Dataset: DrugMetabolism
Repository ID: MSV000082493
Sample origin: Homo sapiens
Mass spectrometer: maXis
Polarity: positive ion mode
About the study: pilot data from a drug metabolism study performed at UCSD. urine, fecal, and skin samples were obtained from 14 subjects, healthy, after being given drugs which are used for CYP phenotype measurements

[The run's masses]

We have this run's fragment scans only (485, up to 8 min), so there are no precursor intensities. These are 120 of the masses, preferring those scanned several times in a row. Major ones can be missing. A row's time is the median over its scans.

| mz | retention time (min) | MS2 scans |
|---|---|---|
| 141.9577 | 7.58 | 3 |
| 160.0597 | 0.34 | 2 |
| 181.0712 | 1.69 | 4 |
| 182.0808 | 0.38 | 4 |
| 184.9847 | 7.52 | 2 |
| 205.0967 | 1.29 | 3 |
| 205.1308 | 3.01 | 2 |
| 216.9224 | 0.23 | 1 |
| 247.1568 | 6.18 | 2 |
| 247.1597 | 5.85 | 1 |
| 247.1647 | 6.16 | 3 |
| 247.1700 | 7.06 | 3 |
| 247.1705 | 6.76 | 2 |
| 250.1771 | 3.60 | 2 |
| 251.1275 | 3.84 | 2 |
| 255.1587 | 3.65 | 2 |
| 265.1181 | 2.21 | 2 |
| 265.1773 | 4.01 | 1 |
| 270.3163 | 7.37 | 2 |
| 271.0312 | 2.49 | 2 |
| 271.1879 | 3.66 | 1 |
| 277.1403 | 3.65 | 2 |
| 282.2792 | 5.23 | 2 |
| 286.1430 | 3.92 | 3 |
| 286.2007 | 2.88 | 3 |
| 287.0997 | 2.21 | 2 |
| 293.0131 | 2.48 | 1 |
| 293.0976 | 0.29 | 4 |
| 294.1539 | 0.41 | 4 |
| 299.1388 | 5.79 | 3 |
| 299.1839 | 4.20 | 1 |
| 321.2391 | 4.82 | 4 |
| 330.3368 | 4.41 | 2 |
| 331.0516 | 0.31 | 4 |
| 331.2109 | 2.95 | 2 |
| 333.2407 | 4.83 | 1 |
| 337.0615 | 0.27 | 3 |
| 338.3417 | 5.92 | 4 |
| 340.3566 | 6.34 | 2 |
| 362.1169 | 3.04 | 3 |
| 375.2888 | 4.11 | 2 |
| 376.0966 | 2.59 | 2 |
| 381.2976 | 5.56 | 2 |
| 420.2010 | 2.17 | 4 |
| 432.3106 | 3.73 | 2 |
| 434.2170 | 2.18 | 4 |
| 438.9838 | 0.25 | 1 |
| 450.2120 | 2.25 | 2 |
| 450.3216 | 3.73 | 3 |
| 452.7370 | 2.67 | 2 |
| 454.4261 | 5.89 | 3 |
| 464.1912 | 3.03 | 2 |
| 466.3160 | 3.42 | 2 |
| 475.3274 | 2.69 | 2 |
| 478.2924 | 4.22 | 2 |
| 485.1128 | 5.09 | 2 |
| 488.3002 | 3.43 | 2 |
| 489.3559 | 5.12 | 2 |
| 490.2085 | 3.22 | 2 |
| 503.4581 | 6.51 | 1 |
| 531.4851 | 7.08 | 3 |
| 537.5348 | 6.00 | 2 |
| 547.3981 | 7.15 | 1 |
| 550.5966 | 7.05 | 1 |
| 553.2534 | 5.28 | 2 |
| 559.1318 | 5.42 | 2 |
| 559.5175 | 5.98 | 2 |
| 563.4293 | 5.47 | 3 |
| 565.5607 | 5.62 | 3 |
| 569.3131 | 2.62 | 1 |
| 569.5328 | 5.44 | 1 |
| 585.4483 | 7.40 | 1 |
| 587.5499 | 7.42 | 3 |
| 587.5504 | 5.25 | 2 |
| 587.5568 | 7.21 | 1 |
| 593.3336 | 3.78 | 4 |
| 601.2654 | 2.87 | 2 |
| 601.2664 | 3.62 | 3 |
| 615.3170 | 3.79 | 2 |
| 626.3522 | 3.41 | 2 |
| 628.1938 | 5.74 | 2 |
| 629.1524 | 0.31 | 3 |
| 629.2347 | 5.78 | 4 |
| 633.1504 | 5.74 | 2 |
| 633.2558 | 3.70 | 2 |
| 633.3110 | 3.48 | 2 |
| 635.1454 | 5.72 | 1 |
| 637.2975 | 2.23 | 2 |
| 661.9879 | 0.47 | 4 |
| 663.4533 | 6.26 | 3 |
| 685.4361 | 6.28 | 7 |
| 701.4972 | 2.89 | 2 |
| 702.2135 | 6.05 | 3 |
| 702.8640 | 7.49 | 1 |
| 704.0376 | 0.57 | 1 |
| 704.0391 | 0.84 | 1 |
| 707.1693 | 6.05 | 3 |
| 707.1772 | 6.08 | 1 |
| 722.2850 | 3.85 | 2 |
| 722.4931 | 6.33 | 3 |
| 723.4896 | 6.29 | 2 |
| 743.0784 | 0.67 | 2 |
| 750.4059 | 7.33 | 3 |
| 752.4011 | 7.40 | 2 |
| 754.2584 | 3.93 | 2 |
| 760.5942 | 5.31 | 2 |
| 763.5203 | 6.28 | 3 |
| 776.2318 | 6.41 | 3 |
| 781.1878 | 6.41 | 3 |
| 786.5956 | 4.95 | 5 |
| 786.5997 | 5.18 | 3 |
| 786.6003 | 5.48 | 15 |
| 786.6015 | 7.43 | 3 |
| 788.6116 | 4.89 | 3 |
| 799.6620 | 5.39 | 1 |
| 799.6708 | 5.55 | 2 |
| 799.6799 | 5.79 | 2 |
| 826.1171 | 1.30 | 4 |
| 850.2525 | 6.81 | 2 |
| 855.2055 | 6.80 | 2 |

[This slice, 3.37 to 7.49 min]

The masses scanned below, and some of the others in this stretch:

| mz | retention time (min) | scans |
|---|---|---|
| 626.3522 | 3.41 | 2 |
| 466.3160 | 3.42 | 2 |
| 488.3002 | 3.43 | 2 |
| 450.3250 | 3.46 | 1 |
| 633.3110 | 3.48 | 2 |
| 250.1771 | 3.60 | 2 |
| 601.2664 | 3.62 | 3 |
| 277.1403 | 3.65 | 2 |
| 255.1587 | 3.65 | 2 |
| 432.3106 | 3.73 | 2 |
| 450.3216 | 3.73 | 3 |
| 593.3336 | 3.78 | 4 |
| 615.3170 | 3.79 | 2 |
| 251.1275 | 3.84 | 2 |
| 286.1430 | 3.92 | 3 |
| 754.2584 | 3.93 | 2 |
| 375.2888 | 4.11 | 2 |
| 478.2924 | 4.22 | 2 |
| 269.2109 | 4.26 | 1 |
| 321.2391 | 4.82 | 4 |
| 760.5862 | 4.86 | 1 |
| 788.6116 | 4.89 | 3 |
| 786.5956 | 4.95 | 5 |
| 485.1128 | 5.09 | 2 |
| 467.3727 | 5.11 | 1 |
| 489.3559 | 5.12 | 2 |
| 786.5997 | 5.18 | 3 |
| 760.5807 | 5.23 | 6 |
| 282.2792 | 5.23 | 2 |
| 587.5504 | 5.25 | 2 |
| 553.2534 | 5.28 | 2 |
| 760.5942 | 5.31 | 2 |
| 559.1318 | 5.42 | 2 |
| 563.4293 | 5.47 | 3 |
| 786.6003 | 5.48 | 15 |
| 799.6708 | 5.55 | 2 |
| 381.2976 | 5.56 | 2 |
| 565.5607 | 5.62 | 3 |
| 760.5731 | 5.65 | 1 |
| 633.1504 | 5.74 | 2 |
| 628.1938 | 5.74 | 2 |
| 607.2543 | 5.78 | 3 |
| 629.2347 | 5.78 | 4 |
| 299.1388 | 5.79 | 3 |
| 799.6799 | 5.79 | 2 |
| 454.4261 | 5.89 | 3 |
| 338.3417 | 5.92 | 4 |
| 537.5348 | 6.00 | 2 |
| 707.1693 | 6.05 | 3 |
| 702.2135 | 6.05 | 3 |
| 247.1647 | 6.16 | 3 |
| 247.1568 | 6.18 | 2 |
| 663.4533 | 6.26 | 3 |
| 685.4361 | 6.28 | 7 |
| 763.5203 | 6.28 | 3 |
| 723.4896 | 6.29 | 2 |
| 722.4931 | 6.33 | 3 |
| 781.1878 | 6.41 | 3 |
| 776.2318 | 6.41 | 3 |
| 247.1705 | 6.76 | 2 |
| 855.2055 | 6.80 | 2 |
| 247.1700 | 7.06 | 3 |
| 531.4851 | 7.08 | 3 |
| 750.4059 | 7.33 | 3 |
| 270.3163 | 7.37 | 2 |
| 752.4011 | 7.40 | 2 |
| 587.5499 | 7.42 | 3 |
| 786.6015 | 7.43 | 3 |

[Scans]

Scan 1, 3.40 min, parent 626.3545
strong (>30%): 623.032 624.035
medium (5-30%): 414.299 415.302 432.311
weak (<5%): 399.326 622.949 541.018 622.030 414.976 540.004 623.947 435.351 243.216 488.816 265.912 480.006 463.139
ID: Ion C32H52NO11+, likely [M+H]+ of C32H51NO11; structure open. Some main peaks are unassigned, so the spectrum may be mixed.

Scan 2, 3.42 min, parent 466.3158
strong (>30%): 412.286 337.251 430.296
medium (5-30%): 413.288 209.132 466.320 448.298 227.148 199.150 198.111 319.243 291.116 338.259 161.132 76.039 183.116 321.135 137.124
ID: [M+H]+ of C26H43NO6. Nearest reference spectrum glycocholic acid, CC(CCC(=O)NCC(=O)O)C1CCC2C3C(O)CC4CC(O)CCC4(C)C3CC(O)C12C; the fit is partial, so an isomer is as likely.
Peaks: 430.296: C26H40NO4+ loss of 2 H2O | 412.286: C26H38NO3+ loss of 3 H2O | 337.251: C24H33O+ | 319.243: C24H31+ | 209.132: C16H17+ | 183.116: C14H15+ | 161.132: C12H17+ | 76.039: C2H6NO2+

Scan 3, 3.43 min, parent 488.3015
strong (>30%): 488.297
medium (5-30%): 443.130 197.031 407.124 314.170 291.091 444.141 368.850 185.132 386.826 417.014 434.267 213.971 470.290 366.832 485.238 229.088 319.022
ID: Elutes with scan 2, and together they fit one molecule, C26H43NO6, as [M+H]+ there and [M+Na]+ here. The ion is then C26H43NNaO6+.

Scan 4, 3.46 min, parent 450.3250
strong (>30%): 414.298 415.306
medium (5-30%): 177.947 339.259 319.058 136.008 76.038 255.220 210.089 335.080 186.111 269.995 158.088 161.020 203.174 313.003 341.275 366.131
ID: Ion formula probably C26H44NO5+. Class: Steroids and steroid derivatives.
Peaks: 414.298: C26H40NO3+ loss of 2 H2O | 210.089: C14H12NO+ | 186.111: C9H16NO3+ | 76.038: C2H6NO2+
Ranked candidates for C26H43NO5 [M+H]+: glycodeoxycholic acid, CC(CCC(=O)NCC(=O)O)C1CCC2C3CCC4CC(O)CCC4(C)C3CC(O)C12C (26%) | other (74%)

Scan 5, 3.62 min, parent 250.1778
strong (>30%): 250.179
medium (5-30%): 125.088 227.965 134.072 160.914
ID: Ion formula probably C15H24NO2+. A better scan would help confirm this.

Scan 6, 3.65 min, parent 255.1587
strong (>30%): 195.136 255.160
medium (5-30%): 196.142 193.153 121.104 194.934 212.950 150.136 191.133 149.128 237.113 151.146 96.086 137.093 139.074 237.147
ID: Ion formula probably C12H24NaO4+. A better scan would help confirm this.
Peaks: 237.147: C12H22NaO3+ loss of H2O | 139.074: C8H11O2+ | 137.093: C7H14NaO+

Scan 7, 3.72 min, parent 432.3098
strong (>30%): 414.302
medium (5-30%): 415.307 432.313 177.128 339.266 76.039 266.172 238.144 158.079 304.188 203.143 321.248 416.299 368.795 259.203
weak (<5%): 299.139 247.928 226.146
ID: Composition C26H42NO4+; not identified further. Class: Steroids and steroid derivatives.
Peaks: 432.313: C26H42NO4+ precursor | 414.302: C26H40NO3+ loss of H2O | 339.266: C24H35O+ loss of C2H7NO3 | 304.188: C18H26NO3+ | 266.172: C15H24NO3+ | 259.203: C18H27O+ | 238.144: C13H20NO3+ | 203.143: C14H19O+ | 177.128: C12H17O+ | 158.079: C7H12NO3+ | 76.039: C2H6NO2+

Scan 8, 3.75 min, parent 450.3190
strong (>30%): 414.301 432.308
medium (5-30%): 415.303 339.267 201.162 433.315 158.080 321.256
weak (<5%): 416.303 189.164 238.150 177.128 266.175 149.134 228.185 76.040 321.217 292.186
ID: [M+H]+ of C26H43NO5. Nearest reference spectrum Glycoursodeoxycholic acid, CC(CCC(O)=NCC(=O)O)C1CCC2C3C(O)CC4CC(O)CCC4(C)C3CCC12C; the fit is partial, so an isomer is as likely. Ambiguous: Glycohyodeoxycholic acid (CC(CCC(=O)NCC(=O)O)C1CCC2C3CC(O)C4CC(O)CCC4(C)C3CCC12C) fits too. Compound class: Lipids and lipid-like molecules > Steroids and steroid derivatives.
Peaks: 432.308: C26H42NO4+ loss of H2O | 414.301: C26H40NO3+ loss of 2 H2O | 339.267: C24H35O+ | 321.256: C24H33+ | 201.162: C15H21+ | 158.080: C7H12NO3+ | 76.040: C2H6NO2+

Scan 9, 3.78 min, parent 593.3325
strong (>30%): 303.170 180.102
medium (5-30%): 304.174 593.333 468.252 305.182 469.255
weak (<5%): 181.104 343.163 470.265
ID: Ion C33H45N4O6+, likely [M+H]+ of C33H44N4O6; structure open. Class: Tetrapyrroles and derivatives.
Peaks: 593.333: C33H45N4O6+ precursor | 180.102: C10H14NO2+
Ranked candidates for C33H44N4O6 [M+H]+: Urobilinogen, CCC1=C(C)C(Cc2[nH]c(Cc3[nH]c(CC4NC(=O)C(C)=C4CC)c(C)c3CCC(=O)O)c(CCC(=O)O)c2C)NC1=O (47%) | CCC1=C(C)C(Cc2[nH]c(Cc3[nH]c(CC4NC(=O)C(CC)=C4C)c(C)c3CCC(=O)O)c(CCC(=O)O)c2C)NC1=O (14%) | other (39%)

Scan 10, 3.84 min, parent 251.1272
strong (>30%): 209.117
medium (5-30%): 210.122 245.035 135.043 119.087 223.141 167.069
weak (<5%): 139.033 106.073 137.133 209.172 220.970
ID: Ion C14H19O4+, likely [M+H]+ of C14H18O4; structure open.
Peaks: 209.117: C12H17O3+ loss of C2H2O | 167.069: C9H11O3+ loss of C5H8O | 137.133: C10H17+ | 135.043: C8H7O2+

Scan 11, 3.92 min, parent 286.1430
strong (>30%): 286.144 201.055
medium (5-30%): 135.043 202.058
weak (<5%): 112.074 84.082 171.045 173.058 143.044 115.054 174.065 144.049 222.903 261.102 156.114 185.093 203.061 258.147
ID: [M+H]+, C17H19NO3, O=C(C=CC=Cc1ccc2c(c1)OCO2)N1CCCCC1, Piperine [level 2].
Peaks: 286.144: C17H20NO3+ precursor | 201.055: C12H9O3+ from *C(=O)C=CC=Cc1ccc2c(c1)OCO2 | 173.058: C11H9O2+ from *C=CC=Cc1ccc2c(c1)OCO2 | 171.045: C11H7O2+ | 135.043: C8H7O2+ | 115.054: C9H7+ | 112.074: C6H10NO+ from *C(=O)N1CCCCC1 | 84.082: C5H10N+ tetrahydropyridinium (piperidine type)

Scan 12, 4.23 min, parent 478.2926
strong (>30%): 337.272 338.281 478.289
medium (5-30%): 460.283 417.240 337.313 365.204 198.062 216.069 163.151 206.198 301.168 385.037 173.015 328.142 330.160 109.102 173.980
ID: lysophosphatidylethanolamine; LPE 18:2; C23H44NO7P; [M+H]+.
Peaks: 478.289: C23H45NO7P+ precursor | 460.283: C23H43NO6P+ loss of H2O | 417.240: C21H38O6P+ loss of C2H7NO | 365.204: C17H34O6P+ | 338.281: C17H41NO3P+ | 337.272: C21H37O3+ | 173.980: CH5NO7P+ | 109.102: C8H13+

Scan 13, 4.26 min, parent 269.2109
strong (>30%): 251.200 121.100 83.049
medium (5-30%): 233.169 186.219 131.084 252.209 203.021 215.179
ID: Ion formula probably C16H29O3+.
Peaks: 251.200: C16H27O2+ loss of H2O | 215.179: C16H23+ loss of 3 H2O | 131.084: C10H11+ | 121.100: C9H13+ | 83.049: C5H7O+
Ranked candidates for C16H28O3 [M+H]+: Pseudopyronine A, CCCCCCC1=C(O)CC(CCCCC)OC1=O (8%) | other (92%)

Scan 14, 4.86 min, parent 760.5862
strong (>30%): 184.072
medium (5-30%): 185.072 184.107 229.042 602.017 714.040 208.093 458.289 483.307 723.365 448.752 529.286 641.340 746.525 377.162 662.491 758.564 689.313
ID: phosphatidylcholine; PC 34:1; C42H82NO8P; [M+H]+.
Peaks: 662.491: C39H69NO5P+ | 483.307: C23H48O8P+ | 458.289: C20H45NO8P+ | 184.072: C5H15NO4P+

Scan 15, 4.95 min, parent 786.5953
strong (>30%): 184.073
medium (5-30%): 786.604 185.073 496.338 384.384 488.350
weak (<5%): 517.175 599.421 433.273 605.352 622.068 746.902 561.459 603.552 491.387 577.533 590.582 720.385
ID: phosphatidylcholine; PC 36:2; C44H84NO8P; [M+H]+.
Peaks: 786.604: C44H85NO8P+ precursor | 561.459: C32H66O5P+ | 496.338: C24H51NO7P+ | 488.350: C26H51NO5P+ | 384.384: C24H50NO2+

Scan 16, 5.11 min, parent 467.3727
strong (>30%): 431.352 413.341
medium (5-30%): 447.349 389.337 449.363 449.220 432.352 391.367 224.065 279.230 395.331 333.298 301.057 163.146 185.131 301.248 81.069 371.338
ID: Composition C28H51O5+; not identified further.
Peaks: 449.363: C28H49O4+ loss of H2O | 431.352: C28H47O3+ loss of 2 H2O | 413.341: C28H45O2+ loss of 3 H2O | 395.331: C28H43O+ | 389.337: C26H45O2+ loss of C2H6O3 | 333.298: C19H41O4+ | 279.230: C18H31O2+ | 185.131: C14H17+ | 163.146: C12H19+ | 81.069: C6H9+
Ranked candidates for C28H50O5 [M+H]+: CC(C)C(C)CCC(C)C1CC(O)C2C3C(O)C(O)C4(O)CC(O)CCC4(C)C3CCC12C (14%) | CC(CCC(C)C(C)(C)O)C1CCC2C3CC(O)C4(O)CC(O)CC(O)C4(C)C3CCC12C (5%) | CC(C)C(C)CCC(C)C1CCC2C3CC(O)C4(O)CC(O)CC(O)C4(C)C3C(O)CC12C (5%) | CC(C)C(C)CCC(C)C1CC(O)C2C3CC(O)C4(O)CC(O)CCC4(C)C3C(O)CC12C (4%) | other (72%)

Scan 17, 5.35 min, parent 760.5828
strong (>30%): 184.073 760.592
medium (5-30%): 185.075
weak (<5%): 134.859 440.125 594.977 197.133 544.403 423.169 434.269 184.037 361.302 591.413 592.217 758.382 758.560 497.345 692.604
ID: phosphatidylcholine; PC 34:1; C42H82NO8P; [M+H]+.
Peaks: 184.073: C5H15NO4P+

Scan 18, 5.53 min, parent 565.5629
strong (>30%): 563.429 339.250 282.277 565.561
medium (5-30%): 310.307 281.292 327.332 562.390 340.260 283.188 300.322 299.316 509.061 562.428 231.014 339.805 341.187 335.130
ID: Composition C36H73N2O2+; not identified further. A better scan would help confirm this. Some main peaks are unassigned, so the spectrum may be mixed.

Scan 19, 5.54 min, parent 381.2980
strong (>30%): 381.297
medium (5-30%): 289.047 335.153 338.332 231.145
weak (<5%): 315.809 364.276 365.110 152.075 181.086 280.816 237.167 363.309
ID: Composition C21H42NaO4+; not identified further. This ion alone may not settle the call.

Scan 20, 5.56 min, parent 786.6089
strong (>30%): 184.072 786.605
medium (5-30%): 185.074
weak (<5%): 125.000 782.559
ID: Composition C44H85NO8P+; not identified further. A better scan would help confirm this.
Peaks: 786.605: C44H85NO8P+ precursor | 184.072: C5H15NO4P+

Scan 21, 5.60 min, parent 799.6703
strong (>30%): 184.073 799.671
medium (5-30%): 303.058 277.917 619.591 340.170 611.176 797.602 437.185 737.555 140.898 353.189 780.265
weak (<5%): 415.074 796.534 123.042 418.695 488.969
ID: SM 41:2;O2, C46H91N2O6P, [M+H]+; sphingomyelin by its class-specific fragments.
Peaks: 799.671: C46H92N2O6P+ precursor | 123.042: C7H7O2+

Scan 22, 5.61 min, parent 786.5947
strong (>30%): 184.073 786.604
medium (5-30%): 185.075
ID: Composition C44H85NO8P+; not identified further. Class: Glycerophospholipids.
Peaks: 786.604: C44H85NO8P+ precursor | 184.073: C5H15NO4P+

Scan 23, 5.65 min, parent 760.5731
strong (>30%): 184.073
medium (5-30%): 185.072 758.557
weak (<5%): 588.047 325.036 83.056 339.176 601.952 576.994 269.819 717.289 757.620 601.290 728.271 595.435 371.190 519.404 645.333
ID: A weak lead: PC 34:2, C42H80NO8P, [M+H]+. The selected precursor is its M+2 isotope peak.

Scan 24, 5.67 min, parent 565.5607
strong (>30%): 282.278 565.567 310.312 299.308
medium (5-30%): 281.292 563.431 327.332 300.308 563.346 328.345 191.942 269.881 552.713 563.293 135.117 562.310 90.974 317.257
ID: Ion formula probably C36H73N2O2+. A better scan would help confirm this.
Peaks: 565.567: C36H73N2O2+ precursor | 327.332: C20H43N2O+ | 310.312: C20H40NO+ | 282.278: C18H36NO+ | 281.292: C18H37N2+ | 135.117: C10H15+
Ranked candidates for C36H72N2O2 [M+H]+: N-[2-(hexadecanoylamino)ethyl]octadecanamide, CCCCCCCCCCCCCCCCCC(=O)NCCNC(=O)CCCCCCCCCCCCCCC (25%) | N-[4-(hexadecanoylamino)butyl]hexadecanamide, CCCCCCCCCCCCCCCC(=O)NCCCCNC(=O)CCCCCCCCCCCCCCC (13%) | other (62%)

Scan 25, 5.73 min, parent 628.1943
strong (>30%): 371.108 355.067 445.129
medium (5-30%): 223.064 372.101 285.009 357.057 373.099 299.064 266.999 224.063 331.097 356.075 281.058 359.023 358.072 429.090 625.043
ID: Likely siloxane background ion. A better scan would help confirm this.

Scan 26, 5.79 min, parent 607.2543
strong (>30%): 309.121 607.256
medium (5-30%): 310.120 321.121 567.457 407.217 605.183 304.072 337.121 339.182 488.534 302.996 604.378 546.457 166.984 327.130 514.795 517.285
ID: Ion formula probably C35H35N4O6+.
Peaks: 607.256: C35H35N4O6+ precursor | 337.121: C24H17O2+

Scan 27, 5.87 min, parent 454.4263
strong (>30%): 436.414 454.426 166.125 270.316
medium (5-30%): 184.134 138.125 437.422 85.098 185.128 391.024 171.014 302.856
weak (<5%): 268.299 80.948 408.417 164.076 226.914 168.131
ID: Ion formula probably C28H56NO3+. A better scan would help confirm this.
Peaks: 454.426: C28H56NO3+ precursor | 436.414: C28H54NO2+ loss of H2O | 408.417: C27H54NO+ loss of CH2O2 | 270.316: C18H40N+ | 268.299: C18H38N+ | 184.134: C10H18NO2+

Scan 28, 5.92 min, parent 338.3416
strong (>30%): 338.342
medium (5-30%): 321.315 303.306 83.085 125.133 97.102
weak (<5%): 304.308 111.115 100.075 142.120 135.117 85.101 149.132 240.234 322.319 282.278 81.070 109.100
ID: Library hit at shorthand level: FA 22:1 amide | C22H43NO | [M+H]+. (fatty acid amide).
Peaks: 338.342: C22H44NO+ precursor | 321.315: C22H41O+ loss of NH3 | 303.306: C22H39+ loss of H2O + NH3 | 282.278: C18H36NO+ loss of C4H8 | 240.234: C15H30NO+ loss of C7H14 | 149.132: C11H17+ | 135.117: C10H15+ | 125.133: C9H17+ | 111.115: C8H15+ | 109.100: C8H13+ | 100.075: C5H10NO+ | 97.102: C7H13+ | 85.101: C6H13+ | 83.085: C6H11+ | 81.070: C6H9+

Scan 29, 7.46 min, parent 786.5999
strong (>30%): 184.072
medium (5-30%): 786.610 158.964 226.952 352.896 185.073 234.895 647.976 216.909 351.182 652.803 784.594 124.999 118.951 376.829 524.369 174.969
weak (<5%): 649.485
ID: [M+H]+ of PC 36:2, C44H84NO8P (rule-based lipid annotation). Sum composition; the individual chains are not resolved.
Peaks: 524.369: C26H55NO7P+ | 184.072: C5H15NO4P+ | 124.999: C2H6O4P+ | 118.951: C2O4P+

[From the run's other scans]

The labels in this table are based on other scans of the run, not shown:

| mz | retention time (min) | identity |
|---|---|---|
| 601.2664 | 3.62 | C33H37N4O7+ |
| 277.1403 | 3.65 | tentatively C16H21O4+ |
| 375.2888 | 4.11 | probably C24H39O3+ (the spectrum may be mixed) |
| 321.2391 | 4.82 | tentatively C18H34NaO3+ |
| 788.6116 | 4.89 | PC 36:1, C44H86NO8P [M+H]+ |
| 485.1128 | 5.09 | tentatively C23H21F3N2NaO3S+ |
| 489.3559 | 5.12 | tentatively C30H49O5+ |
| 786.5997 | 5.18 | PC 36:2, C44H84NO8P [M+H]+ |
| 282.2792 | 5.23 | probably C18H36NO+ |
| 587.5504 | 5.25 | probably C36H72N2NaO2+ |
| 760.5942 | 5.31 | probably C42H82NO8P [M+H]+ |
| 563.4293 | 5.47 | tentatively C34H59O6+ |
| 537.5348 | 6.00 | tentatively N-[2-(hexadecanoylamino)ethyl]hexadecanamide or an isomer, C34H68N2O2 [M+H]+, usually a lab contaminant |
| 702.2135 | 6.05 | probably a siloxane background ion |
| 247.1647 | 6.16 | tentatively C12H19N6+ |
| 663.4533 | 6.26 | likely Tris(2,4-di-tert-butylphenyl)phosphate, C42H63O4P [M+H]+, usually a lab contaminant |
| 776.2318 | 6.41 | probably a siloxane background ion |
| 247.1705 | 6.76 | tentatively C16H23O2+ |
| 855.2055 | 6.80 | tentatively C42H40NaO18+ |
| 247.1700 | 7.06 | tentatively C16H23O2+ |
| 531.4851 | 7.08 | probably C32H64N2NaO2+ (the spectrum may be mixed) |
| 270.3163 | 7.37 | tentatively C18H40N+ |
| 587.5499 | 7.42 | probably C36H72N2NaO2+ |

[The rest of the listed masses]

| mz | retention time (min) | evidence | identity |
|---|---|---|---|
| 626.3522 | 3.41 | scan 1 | probably C32H51NO11 [M+H]+ (the spectrum may be mixed) |
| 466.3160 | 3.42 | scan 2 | tentatively glycocholic acid or an isomer, C26H43NO6 [M+H]+ |
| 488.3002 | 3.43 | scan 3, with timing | probably [M+Na]+ of the molecule that gives 466.3160 (tentatively glycocholic acid or an isomer) |
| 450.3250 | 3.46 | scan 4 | tentatively C26H44NO5+ |
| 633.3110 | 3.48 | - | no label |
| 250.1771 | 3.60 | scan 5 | tentatively C15H24NO2+ |
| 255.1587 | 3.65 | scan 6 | tentatively C12H24NaO4+ |
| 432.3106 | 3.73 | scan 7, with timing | probably [M+H-H2O]+ of the molecule that gives 450.3216 (tentatively Glycoursodeoxycholic acid or an isomer) |
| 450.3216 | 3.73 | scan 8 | tentatively Glycoursodeoxycholic acid or an isomer, C26H43NO5 [M+H]+ |
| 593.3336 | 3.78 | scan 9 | probably C33H44N4O6 [M+H]+ |
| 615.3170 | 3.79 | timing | probably [M+Na]+ of the molecule that gives 593.3336 (C33H44N4O6) |
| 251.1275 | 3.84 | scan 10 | probably C14H18O4 [M+H]+ |
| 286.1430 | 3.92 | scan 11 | putatively Piperine, C17H19NO3 [M+H]+ |
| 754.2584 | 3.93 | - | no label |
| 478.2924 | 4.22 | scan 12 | LPE 18:2, C23H44NO7P [M+H]+ |
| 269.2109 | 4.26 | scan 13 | tentatively C16H29O3+ |
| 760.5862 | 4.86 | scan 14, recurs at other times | PC 34:1, C42H82NO8P [M+H]+ (perhaps background, or a peak's tail) |
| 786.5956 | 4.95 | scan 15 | PC 36:2, C44H84NO8P [M+H]+ |
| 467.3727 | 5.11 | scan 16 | C28H51O5+ |
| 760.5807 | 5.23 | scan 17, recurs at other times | PC 34:1, C42H82NO8P [M+H]+ (perhaps background, or a peak's tail) |
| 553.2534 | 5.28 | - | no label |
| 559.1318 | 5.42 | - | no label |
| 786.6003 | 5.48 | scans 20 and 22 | probably C44H85NO8P+ |
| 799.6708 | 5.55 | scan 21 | SM 41:2;O2, C46H91N2O6P [M+H]+ |
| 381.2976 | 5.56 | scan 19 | probably C21H42NaO4+ |
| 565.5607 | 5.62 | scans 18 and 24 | probably C36H73N2O2+ (the spectrum may be mixed) |
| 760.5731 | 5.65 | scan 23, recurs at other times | perhaps an isotope peak of C42H81NO8P+ (perhaps background, or a peak's tail) |
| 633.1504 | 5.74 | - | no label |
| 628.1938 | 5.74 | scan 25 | probably a siloxane background ion |
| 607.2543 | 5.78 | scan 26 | tentatively C35H35N4O6+ |
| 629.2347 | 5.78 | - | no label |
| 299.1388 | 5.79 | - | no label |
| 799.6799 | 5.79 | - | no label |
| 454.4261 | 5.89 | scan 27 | tentatively C28H56NO3+ |
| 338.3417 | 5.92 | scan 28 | putatively FA 22:1 amide, C22H43NO [M+H]+, usually a lab contaminant |
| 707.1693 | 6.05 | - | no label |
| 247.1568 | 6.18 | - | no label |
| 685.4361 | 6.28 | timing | probably [M+Na]+ of the molecule that gives 663.4533 (likely Tris(2,4-di-tert-butylphenyl)phosphate), usually a lab contaminant |
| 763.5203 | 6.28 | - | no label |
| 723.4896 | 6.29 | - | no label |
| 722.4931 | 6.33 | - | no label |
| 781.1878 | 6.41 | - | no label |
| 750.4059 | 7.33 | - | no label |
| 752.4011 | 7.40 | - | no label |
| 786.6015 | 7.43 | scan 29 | PC 36:2, C44H84NO8P [M+H]+ |

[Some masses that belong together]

- At 3.42 min, 2 masses probably come from one molecule, tentatively glycocholic acid or an isomer (C26H43NO6): 466.3160 [M+H]+ and 488.3002 [M+Na]+.
- At 3.73 min, 2 masses probably come from one molecule, tentatively Glycoursodeoxycholic acid or an isomer (C26H43NO5): 450.3216 [M+H]+ and 432.3106 [M+H-H2O]+.
- At 3.78 min, 2 masses probably come from one molecule, C33H44N4O6: 593.3336 [M+H]+ and 615.3170 [M+Na]+.
- At 6.26 min, 2 masses probably come from one molecule, likely Tris(2,4-di-tert-butylphenyl)phosphate (C42H63O4P), usually a lab contaminant: 663.4533 [M+H]+ and 685.4361 [M+Na]+.